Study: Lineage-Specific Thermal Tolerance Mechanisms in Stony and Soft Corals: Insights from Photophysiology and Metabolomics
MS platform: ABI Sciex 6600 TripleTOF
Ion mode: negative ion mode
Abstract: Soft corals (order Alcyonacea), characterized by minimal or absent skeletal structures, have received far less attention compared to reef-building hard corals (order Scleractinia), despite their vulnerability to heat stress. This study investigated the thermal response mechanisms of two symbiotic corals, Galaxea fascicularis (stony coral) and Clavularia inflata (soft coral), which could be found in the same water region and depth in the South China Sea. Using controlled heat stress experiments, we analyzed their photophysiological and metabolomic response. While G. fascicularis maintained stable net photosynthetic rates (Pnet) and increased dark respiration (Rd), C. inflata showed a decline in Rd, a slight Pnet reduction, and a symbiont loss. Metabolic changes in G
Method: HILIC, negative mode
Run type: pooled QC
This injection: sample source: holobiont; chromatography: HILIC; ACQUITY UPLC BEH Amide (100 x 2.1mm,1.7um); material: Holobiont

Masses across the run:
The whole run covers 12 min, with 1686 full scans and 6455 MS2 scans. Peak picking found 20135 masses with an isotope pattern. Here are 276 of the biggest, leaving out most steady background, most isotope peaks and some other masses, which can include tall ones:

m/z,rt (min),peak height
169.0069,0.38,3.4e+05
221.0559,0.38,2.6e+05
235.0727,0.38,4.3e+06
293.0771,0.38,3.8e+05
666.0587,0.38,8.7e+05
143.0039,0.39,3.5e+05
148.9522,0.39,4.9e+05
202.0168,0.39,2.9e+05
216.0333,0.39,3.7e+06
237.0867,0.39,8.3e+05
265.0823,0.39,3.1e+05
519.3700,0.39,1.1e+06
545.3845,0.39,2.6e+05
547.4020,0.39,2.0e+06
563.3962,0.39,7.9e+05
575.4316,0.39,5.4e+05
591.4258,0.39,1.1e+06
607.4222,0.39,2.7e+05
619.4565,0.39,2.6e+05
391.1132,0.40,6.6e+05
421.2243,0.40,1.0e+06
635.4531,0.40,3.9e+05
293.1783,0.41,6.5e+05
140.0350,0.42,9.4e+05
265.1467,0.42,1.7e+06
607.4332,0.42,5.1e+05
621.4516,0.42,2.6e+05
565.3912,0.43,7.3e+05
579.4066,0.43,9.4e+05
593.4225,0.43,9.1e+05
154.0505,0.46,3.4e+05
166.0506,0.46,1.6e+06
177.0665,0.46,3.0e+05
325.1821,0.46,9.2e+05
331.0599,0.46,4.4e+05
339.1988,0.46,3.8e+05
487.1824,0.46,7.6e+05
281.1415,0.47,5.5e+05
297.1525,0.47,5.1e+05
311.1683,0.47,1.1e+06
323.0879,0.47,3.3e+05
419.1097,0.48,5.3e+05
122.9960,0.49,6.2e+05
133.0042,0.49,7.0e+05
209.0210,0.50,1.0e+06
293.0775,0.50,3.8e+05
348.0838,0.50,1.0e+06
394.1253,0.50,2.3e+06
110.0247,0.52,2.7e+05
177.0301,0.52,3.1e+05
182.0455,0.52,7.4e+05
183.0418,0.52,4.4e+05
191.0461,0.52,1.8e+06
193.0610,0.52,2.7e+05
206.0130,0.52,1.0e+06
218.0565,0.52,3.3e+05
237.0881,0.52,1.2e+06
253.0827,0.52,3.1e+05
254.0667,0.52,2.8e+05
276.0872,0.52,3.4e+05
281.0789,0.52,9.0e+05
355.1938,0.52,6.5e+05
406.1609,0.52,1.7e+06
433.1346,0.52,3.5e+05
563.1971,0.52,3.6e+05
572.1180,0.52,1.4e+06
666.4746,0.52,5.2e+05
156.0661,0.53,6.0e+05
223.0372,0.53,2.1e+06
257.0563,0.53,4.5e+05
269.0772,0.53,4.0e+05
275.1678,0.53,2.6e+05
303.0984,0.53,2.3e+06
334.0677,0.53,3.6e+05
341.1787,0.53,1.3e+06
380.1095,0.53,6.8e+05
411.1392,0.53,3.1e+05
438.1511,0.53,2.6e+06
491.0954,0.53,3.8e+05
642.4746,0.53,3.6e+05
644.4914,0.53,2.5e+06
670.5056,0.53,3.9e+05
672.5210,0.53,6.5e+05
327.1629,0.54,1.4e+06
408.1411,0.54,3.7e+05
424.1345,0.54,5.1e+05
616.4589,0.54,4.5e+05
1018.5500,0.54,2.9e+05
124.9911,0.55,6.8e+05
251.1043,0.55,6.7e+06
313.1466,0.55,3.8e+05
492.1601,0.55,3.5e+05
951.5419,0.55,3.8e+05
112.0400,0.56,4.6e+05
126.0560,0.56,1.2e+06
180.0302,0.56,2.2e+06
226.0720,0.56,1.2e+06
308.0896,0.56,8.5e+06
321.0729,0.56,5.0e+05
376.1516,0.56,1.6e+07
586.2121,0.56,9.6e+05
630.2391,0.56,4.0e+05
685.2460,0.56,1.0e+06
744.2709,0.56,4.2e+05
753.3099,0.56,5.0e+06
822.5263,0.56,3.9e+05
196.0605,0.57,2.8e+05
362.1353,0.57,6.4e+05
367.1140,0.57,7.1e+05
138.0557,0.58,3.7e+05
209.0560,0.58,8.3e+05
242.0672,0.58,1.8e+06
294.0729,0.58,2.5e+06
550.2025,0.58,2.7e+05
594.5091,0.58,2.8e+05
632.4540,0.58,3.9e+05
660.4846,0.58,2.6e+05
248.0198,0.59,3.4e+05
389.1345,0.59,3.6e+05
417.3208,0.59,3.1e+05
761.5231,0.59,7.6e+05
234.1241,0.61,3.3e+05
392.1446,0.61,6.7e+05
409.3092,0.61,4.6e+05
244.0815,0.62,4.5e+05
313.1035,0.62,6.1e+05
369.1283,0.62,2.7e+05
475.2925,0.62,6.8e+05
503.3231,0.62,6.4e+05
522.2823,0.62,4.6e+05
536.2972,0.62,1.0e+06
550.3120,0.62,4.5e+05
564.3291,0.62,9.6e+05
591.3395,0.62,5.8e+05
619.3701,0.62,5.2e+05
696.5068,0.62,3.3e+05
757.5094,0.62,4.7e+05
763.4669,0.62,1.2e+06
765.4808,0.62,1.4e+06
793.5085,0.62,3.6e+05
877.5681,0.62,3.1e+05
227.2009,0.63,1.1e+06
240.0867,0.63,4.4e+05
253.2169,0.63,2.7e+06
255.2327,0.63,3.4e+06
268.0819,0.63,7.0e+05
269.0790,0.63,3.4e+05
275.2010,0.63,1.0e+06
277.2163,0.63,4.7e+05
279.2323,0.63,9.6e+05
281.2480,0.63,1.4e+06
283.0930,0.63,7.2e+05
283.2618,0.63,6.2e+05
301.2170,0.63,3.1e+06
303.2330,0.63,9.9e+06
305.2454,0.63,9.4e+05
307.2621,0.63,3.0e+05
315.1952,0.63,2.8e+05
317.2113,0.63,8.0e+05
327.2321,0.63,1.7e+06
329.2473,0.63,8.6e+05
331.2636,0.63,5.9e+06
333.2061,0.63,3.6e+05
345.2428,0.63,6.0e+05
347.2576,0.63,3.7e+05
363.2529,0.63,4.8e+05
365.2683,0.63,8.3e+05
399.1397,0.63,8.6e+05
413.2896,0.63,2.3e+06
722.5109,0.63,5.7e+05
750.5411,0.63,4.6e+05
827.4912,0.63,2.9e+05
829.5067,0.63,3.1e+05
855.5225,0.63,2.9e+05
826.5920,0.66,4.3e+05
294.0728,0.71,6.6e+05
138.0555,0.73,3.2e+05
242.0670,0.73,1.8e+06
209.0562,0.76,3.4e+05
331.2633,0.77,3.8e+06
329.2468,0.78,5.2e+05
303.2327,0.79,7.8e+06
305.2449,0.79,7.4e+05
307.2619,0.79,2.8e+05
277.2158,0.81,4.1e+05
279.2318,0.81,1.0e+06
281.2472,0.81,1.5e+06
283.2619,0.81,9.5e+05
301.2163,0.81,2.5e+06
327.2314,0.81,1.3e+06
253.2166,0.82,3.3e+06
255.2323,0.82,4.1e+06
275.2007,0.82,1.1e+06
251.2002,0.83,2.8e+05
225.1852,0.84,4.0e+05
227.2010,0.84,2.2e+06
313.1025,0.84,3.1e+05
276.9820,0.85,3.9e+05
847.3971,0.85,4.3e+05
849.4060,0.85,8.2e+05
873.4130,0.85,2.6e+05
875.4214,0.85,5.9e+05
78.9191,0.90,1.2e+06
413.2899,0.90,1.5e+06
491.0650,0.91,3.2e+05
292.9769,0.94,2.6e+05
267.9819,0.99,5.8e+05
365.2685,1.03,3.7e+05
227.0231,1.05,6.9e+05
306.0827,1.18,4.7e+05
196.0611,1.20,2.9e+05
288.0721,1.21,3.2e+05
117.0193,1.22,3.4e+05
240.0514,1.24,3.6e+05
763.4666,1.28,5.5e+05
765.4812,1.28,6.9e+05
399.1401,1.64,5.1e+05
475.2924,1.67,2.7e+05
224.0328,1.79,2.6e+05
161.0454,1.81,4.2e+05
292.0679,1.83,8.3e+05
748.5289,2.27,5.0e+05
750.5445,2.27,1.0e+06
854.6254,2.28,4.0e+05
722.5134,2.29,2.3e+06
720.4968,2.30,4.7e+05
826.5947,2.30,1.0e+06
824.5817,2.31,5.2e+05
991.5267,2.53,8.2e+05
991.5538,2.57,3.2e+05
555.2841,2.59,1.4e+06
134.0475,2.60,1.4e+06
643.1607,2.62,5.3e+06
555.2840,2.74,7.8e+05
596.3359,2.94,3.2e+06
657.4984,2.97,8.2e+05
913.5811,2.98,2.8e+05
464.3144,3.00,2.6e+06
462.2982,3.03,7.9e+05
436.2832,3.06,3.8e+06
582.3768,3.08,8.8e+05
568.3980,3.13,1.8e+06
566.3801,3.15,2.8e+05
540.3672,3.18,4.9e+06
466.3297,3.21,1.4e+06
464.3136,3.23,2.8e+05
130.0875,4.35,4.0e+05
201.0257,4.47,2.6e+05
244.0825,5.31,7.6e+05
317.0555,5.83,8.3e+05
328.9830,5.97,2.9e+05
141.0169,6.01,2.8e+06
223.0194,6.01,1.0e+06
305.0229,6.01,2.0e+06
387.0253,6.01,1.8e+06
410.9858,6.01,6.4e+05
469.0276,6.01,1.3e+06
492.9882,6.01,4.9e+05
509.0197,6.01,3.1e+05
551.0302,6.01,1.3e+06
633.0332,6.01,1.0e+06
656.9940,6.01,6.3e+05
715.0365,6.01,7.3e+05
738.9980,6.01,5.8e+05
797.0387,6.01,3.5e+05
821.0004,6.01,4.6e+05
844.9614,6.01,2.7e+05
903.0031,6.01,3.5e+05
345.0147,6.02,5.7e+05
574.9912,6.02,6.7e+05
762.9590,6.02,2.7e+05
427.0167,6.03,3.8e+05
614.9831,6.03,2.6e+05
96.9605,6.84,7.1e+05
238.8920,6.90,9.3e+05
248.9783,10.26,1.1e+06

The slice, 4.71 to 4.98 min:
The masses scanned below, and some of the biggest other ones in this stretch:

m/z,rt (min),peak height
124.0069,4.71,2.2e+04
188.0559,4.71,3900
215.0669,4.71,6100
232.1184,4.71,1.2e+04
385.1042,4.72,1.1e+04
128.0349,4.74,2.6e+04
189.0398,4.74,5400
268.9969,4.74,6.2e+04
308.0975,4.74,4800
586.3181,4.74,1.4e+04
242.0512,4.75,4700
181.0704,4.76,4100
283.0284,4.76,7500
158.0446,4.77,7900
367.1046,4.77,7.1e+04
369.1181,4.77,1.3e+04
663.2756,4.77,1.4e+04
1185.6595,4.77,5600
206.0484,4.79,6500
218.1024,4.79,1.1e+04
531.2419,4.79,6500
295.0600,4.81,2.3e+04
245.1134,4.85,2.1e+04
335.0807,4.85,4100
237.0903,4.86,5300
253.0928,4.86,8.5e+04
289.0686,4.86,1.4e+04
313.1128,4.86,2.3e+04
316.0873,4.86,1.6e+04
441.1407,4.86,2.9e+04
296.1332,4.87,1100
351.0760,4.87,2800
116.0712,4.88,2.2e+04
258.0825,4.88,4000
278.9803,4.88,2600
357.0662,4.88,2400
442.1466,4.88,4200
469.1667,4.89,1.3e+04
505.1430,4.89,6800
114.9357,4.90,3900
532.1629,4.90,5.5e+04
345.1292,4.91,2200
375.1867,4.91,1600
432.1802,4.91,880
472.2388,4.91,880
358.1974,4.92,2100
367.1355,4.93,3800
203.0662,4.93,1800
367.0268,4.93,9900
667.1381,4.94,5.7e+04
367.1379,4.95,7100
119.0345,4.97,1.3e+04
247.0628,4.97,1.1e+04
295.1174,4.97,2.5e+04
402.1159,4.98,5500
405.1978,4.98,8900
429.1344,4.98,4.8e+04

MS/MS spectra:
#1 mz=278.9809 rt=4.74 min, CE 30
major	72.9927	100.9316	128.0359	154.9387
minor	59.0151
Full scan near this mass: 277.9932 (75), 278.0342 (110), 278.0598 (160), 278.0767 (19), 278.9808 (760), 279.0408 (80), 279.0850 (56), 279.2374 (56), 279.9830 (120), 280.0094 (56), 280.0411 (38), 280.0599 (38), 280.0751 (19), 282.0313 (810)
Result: Reads as inorganic or metal-containing ion. This scan alone may not settle the call. Estimated probability 0.78.

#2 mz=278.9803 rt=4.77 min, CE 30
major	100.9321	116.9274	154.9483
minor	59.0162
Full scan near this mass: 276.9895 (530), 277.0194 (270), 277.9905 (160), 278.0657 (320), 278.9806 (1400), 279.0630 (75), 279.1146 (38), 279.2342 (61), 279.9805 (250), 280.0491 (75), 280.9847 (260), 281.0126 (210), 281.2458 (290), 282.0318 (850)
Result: Reads as inorganic or metal-containing ion. This scan alone may not settle the call. Estimated probability 0.78.

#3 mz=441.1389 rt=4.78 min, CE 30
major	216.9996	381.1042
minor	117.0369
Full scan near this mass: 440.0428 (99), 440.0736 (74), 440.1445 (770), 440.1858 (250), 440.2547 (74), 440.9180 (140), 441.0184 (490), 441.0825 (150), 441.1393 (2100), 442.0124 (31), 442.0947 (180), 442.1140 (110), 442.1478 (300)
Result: The ion is C20H25O11-. This scan alone may not settle the call.

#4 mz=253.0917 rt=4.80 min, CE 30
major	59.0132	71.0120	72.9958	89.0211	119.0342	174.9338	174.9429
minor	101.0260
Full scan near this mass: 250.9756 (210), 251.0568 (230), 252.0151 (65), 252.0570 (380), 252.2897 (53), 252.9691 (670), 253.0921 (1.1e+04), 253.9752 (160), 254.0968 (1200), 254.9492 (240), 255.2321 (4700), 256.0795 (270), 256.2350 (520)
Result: Best ion formula, uncertain: C9H17O8-. This scan alone may not settle the call. Some main peaks are unassigned, so the spectrum may be mixed.

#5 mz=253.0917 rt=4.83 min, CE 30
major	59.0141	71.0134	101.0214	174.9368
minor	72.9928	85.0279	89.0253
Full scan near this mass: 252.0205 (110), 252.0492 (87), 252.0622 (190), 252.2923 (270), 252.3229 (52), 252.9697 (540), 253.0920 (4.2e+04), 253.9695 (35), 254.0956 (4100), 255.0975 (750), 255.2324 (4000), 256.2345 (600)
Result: C9H17O8-; most likely C9H18O8 as [M-H]-. No structure assigned. Estimated probability 0.71.
Ranked candidates:
  0.25 2-(alpha-galactosyl)glycerol, OCC(CO)OC1OC(CO)C(O)C(O)C1O as [M-H]-
  0.16 OCC(O)COC1OC(CO)C(O)C(O)C1O as [M-H]-
  0.03 Eleutheroside C, CCOC1OC(CO)C(O)C(O)C1O as [M+HCOO]-
  0.56 not listed
Peak assignments:
  59.0141: C2H3O2-
  71.0134: C3H3O2-
  72.9928: C2HO3-
  89.0253: C3H5O3-

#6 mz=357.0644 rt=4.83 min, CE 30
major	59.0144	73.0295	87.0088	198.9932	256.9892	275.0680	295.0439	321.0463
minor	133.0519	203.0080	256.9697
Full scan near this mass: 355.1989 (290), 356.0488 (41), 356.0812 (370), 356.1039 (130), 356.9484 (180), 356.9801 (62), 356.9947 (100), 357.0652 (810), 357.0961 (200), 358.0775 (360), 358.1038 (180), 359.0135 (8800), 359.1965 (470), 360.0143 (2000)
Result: By mass alone: 87.0088 C3H3O3-, 73.0295 C3H5O2-, 59.0144 C2H3O2-. Candidate ion formulas, none certain: C16H13N4O4S- 0.20. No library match.

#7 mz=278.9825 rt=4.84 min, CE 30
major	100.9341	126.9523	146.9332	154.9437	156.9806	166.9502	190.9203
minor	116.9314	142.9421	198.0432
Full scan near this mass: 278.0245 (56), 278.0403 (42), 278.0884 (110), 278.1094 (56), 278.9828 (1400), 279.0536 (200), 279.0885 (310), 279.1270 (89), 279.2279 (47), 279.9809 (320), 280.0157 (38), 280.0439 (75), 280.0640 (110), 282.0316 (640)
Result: Reads as inorganic or metal-containing ion. This scan alone may not settle the call. Estimated probability 0.78.

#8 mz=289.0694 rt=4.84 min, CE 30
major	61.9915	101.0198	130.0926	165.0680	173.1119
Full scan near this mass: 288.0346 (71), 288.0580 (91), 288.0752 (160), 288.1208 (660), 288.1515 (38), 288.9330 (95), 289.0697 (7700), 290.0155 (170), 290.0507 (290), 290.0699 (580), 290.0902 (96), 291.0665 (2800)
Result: Appears at about the same time as scan 5, and the two masses fit one molecule, C9H18O8, as [M-H]- there and [M+Cl]- here. So this ion is probably C9H18ClO8-.

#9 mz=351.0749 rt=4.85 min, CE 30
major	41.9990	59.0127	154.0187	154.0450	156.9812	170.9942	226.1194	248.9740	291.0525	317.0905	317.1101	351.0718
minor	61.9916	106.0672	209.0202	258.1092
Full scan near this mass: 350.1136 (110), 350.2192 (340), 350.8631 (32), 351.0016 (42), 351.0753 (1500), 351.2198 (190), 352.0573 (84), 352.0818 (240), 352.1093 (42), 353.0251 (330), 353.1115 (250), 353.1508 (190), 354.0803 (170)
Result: Losses from the precursor: C2H4O2 to 291.0525. By mass alone: 106.0672 C7H8N-, 59.0127 C2H3O2-. No confident formula. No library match.

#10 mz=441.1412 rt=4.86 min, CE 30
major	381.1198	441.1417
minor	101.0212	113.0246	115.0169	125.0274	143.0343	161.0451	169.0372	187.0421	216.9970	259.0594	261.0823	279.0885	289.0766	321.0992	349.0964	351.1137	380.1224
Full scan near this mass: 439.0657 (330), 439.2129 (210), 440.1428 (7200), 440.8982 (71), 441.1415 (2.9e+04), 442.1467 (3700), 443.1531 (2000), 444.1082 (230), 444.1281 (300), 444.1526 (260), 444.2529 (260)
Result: The ion is C20H25O11-. Estimated probability 0.96.
Peak assignments:
  113.0246: C5H5O3-
  143.0343: C6H7O4-
  216.9970: C7H5O8-
  259.0594: C14H11O5-
  261.0823: C7H17O10-
  279.0885: C14H15O6-
  289.0766: C8H17O11-
  321.0992: C16H17O7-
  381.1198: C18H21O9-
  441.1417: precursor

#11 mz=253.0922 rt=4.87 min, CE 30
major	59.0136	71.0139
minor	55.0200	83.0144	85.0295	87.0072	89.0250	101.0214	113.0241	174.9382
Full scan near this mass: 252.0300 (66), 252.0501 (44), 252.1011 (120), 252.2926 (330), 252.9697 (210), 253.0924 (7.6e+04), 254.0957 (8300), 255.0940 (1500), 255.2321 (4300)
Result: The ion is C9H17O8-. Estimated probability 0.98.
Ranked candidates:
  0.25 2-(alpha-galactosyl)glycerol, OCC(CO)OC1OC(CO)C(O)C(O)C1O as [M-H]-
  0.16 OCC(O)COC1OC(CO)C(O)C(O)C1O as [M-H]-
  0.03 Eleutheroside C, CCOC1OC(CO)C(O)C(O)C1O as [M+HCOO]-
  0.56 not listed
Peak assignments:
  59.0136: C2H3O2-
  71.0139: C3H3O2-
  85.0295: C4H5O2-
  89.0250: C3H5O3-

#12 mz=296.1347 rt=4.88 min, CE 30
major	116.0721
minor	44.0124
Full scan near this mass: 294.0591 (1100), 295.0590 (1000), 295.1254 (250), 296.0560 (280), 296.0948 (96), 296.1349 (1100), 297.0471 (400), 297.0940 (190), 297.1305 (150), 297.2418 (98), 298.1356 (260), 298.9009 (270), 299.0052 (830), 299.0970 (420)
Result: Best ion formula, uncertain: C12H18N5O4-. This scan alone may not settle the call. Estimated probability 0.77.
Peak assignments:
  116.0721: C5H10NO2-

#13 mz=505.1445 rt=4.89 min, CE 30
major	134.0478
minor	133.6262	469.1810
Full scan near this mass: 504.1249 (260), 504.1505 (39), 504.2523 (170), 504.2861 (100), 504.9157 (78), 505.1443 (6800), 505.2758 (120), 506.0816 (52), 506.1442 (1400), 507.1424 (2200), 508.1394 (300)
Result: [M-H]- of C21H24FN6O6P; best candidate, uncertain: Rovafovir etalafenamide, CCOC(=O)C(C)NP(=O)(COC1C=C(F)C(n2cnc3c(N)ncnc32)O1)Oc1ccccc1. This scan alone may not settle the call. Estimated probability 0.66.
Ranked candidates for C21H24FN6O6P [M-H]-:
  0.66 Rovafovir etalafenamide, CCOC(=O)C(C)NP(=O)(COC1C=C(F)C(n2cnc3c(N)ncnc32)O1)Oc1ccccc1
  0.34 not listed

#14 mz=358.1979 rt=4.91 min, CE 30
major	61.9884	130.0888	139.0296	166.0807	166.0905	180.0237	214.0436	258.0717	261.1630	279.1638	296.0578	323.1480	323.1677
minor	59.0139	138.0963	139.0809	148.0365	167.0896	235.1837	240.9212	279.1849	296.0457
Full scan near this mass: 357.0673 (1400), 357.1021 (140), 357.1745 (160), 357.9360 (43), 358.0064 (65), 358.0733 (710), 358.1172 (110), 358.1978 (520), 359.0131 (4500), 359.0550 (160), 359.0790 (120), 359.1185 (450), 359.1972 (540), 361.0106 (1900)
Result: The ion is C16H28N3O6-. This scan alone may not settle the call. Some main peaks are unassigned, so the spectrum may be mixed. The spectrum may be mixed.

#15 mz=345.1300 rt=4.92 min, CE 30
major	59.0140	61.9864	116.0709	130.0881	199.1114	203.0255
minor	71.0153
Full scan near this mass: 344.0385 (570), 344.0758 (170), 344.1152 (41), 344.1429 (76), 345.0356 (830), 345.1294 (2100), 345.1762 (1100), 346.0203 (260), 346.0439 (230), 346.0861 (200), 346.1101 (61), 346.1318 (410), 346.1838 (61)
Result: By mass alone: 116.0709 C5H10NO2-, 59.0140 C2H3O2-. No confident formula. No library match.

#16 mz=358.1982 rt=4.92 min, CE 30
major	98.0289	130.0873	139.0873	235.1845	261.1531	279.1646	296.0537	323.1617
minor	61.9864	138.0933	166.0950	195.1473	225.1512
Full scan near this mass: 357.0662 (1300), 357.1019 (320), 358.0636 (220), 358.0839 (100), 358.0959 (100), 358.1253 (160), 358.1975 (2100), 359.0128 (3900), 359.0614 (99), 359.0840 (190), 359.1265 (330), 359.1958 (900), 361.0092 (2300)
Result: C16H28N3O6-; most likely C16H29N3O6 as [M-H]-. No structure assigned. Estimated probability 0.92. Likely class: Polypeptides. This scan alone may not settle the call.
Ranked candidates for C16H29N3O6 [M-H]-:
  0.04 Asp-Ile-Leu, CCC(C)C(NC(=O)C(N)CC(=O)O)C(=O)NC(CC(C)C)C(=O)O
  0.04 Asp-Ile-Ile, CCC(C)C(NC(=O)C(NC(=O)C(N)CC(=O)O)C(C)CC)C(=O)O
  0.03 Asp-Leu-Leu, CC(C)CC(NC(=O)C(CC(C)C)NC(=O)C(N)CC(=O)O)C(=O)O
  0.03 Asp-Leu-Ile, CCC(C)C(NC(=O)C(CC(C)C)NC(=O)C(N)CC(=O)O)C(=O)O
  0.86 not listed
Peak assignments:
  130.0873: C6H12NO2-
  138.0933: C8H12NO-
  139.0873: C7H11N2O-
  225.1512: C13H21O3-
  323.1617: C16H23N2O5-

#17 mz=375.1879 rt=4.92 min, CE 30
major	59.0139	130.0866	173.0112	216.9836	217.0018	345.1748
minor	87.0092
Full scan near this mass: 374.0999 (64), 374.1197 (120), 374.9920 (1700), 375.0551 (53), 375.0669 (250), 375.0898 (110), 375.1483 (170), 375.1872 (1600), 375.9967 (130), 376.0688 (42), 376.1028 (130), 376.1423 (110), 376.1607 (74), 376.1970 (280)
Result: By mass alone: 87.0092 C3H3O3-, 59.0139 C2H3O2-. No confident formula. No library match. The spectrum may be mixed.

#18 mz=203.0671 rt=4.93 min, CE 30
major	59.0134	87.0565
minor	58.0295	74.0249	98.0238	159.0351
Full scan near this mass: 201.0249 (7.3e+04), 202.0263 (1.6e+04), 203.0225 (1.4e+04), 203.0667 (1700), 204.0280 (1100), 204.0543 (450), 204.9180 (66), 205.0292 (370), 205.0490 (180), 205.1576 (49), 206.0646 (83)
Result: C7H11N2O5-; most likely C7H12N2O5 as [M-H]-. No structure assigned. Estimated probability 0.83. The spectrum may be mixed.
Peak assignments:
  58.0295: C2H4NO-
  59.0134: C2H3O2-
  74.0249: C2H4NO2-
  87.0565: C3H7N2O-
  98.0238: C4H4NO2-

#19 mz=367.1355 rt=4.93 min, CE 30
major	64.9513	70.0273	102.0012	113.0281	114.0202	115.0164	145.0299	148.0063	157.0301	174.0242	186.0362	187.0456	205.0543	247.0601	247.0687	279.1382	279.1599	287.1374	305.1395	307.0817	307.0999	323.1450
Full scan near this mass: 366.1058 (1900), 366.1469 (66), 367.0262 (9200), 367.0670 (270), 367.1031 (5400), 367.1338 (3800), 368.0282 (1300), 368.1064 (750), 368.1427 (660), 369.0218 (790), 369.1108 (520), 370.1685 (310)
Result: By mass alone: 114.0202 C4H4NO3-. No confident formula. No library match. The spectrum may be mixed.

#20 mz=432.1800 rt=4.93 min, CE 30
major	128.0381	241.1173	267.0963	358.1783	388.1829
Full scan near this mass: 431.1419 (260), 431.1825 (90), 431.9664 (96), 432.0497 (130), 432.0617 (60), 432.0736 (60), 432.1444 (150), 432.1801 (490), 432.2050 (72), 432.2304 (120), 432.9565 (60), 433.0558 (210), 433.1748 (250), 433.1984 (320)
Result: Candidate ion formulas, none certain: C18H30N3O7S- 0.12. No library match. The spectrum may be mixed.

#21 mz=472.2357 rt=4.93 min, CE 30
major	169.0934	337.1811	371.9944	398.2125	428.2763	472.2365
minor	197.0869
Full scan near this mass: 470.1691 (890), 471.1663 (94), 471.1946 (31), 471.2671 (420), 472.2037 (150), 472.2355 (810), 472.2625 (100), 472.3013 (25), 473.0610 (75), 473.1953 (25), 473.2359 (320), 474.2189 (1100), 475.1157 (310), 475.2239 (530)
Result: Candidate ion formulas, none certain: C23H38NO7S- 0.15. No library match.

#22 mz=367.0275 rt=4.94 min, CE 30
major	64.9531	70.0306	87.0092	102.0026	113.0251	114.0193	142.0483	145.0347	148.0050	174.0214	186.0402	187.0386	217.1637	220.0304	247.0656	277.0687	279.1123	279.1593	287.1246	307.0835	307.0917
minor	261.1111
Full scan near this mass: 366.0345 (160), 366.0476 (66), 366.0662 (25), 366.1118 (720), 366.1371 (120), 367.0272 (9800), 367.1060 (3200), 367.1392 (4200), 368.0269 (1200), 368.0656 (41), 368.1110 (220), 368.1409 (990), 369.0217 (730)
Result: By mass alone: 114.0193 C4H4NO3-, 113.0251 C5H5O3-, 87.0092 C3H3O3-, 70.0306 C3H4NO-. Often a marker: 113.0251 (hexuronic acid or hexose fragment); isomers are possible. No confident formula. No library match.

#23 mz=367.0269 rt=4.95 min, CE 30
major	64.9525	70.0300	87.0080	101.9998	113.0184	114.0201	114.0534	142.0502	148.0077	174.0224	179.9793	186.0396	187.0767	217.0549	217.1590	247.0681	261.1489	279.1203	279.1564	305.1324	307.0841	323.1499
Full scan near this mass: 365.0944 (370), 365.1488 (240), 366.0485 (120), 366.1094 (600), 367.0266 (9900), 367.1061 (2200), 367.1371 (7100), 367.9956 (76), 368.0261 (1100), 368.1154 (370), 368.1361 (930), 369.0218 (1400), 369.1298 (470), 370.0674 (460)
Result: By mass alone: 114.0201 C4H4NO3-, 87.0080 C3H3O3-, 70.0300 C3H4NO-. No confident formula. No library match.

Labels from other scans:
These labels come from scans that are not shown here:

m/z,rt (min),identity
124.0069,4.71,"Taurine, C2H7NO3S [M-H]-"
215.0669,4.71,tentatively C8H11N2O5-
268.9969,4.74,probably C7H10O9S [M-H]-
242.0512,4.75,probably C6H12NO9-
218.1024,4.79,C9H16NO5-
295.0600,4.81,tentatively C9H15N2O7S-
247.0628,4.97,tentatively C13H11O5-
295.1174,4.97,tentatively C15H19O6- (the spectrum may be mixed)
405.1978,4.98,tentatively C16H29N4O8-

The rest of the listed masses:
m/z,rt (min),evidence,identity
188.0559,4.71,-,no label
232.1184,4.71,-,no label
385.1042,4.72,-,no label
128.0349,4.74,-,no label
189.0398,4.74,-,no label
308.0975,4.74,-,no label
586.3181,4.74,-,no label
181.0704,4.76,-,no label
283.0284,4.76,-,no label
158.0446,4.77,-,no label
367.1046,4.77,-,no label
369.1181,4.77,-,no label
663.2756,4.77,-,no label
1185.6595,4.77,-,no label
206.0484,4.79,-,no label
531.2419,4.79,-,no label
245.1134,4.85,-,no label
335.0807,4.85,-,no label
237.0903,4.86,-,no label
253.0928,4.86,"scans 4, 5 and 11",probably C9H18O8 [M-H]-
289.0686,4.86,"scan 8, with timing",probably [M+Cl]- of the molecule that gives 253.0928 (C9H18O8)
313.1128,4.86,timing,probably [M+CH3COO]- of the molecule that gives 253.0928 (C9H18O8)
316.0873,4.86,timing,probably [M+NO3]- of the molecule that gives 253.0928 (C9H18O8)
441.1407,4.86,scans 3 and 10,probably C20H25O11-
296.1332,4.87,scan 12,tentatively C12H18N5O4-
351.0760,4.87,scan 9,no label
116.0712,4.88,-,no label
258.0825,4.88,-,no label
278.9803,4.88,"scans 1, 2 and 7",probably an inorganic or metal-containing ion
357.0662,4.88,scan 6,no label
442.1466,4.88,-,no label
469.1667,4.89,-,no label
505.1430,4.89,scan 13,"tentatively Rovafovir etalafenamide, C21H24FN6O6P [M-H]-"
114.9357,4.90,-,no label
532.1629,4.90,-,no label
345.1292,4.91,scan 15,no label
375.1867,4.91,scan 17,no label
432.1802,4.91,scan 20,no label
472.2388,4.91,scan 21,no label
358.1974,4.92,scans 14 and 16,probably C16H29N3O6 [M-H]-
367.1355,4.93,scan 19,no label
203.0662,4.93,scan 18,probably C7H12N2O5 [M-H]- (the spectrum may be mixed)
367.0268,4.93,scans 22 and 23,no label
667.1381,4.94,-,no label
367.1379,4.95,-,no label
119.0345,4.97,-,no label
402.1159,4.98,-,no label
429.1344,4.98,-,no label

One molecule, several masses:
- At 4.86 min, 4 masses probably come from one molecule, C9H18O8: 253.0928 [M-H]-, 313.1128 [M+CH3COO]-, 289.0686 [M+Cl]- and 316.0873 [M+NO3]-.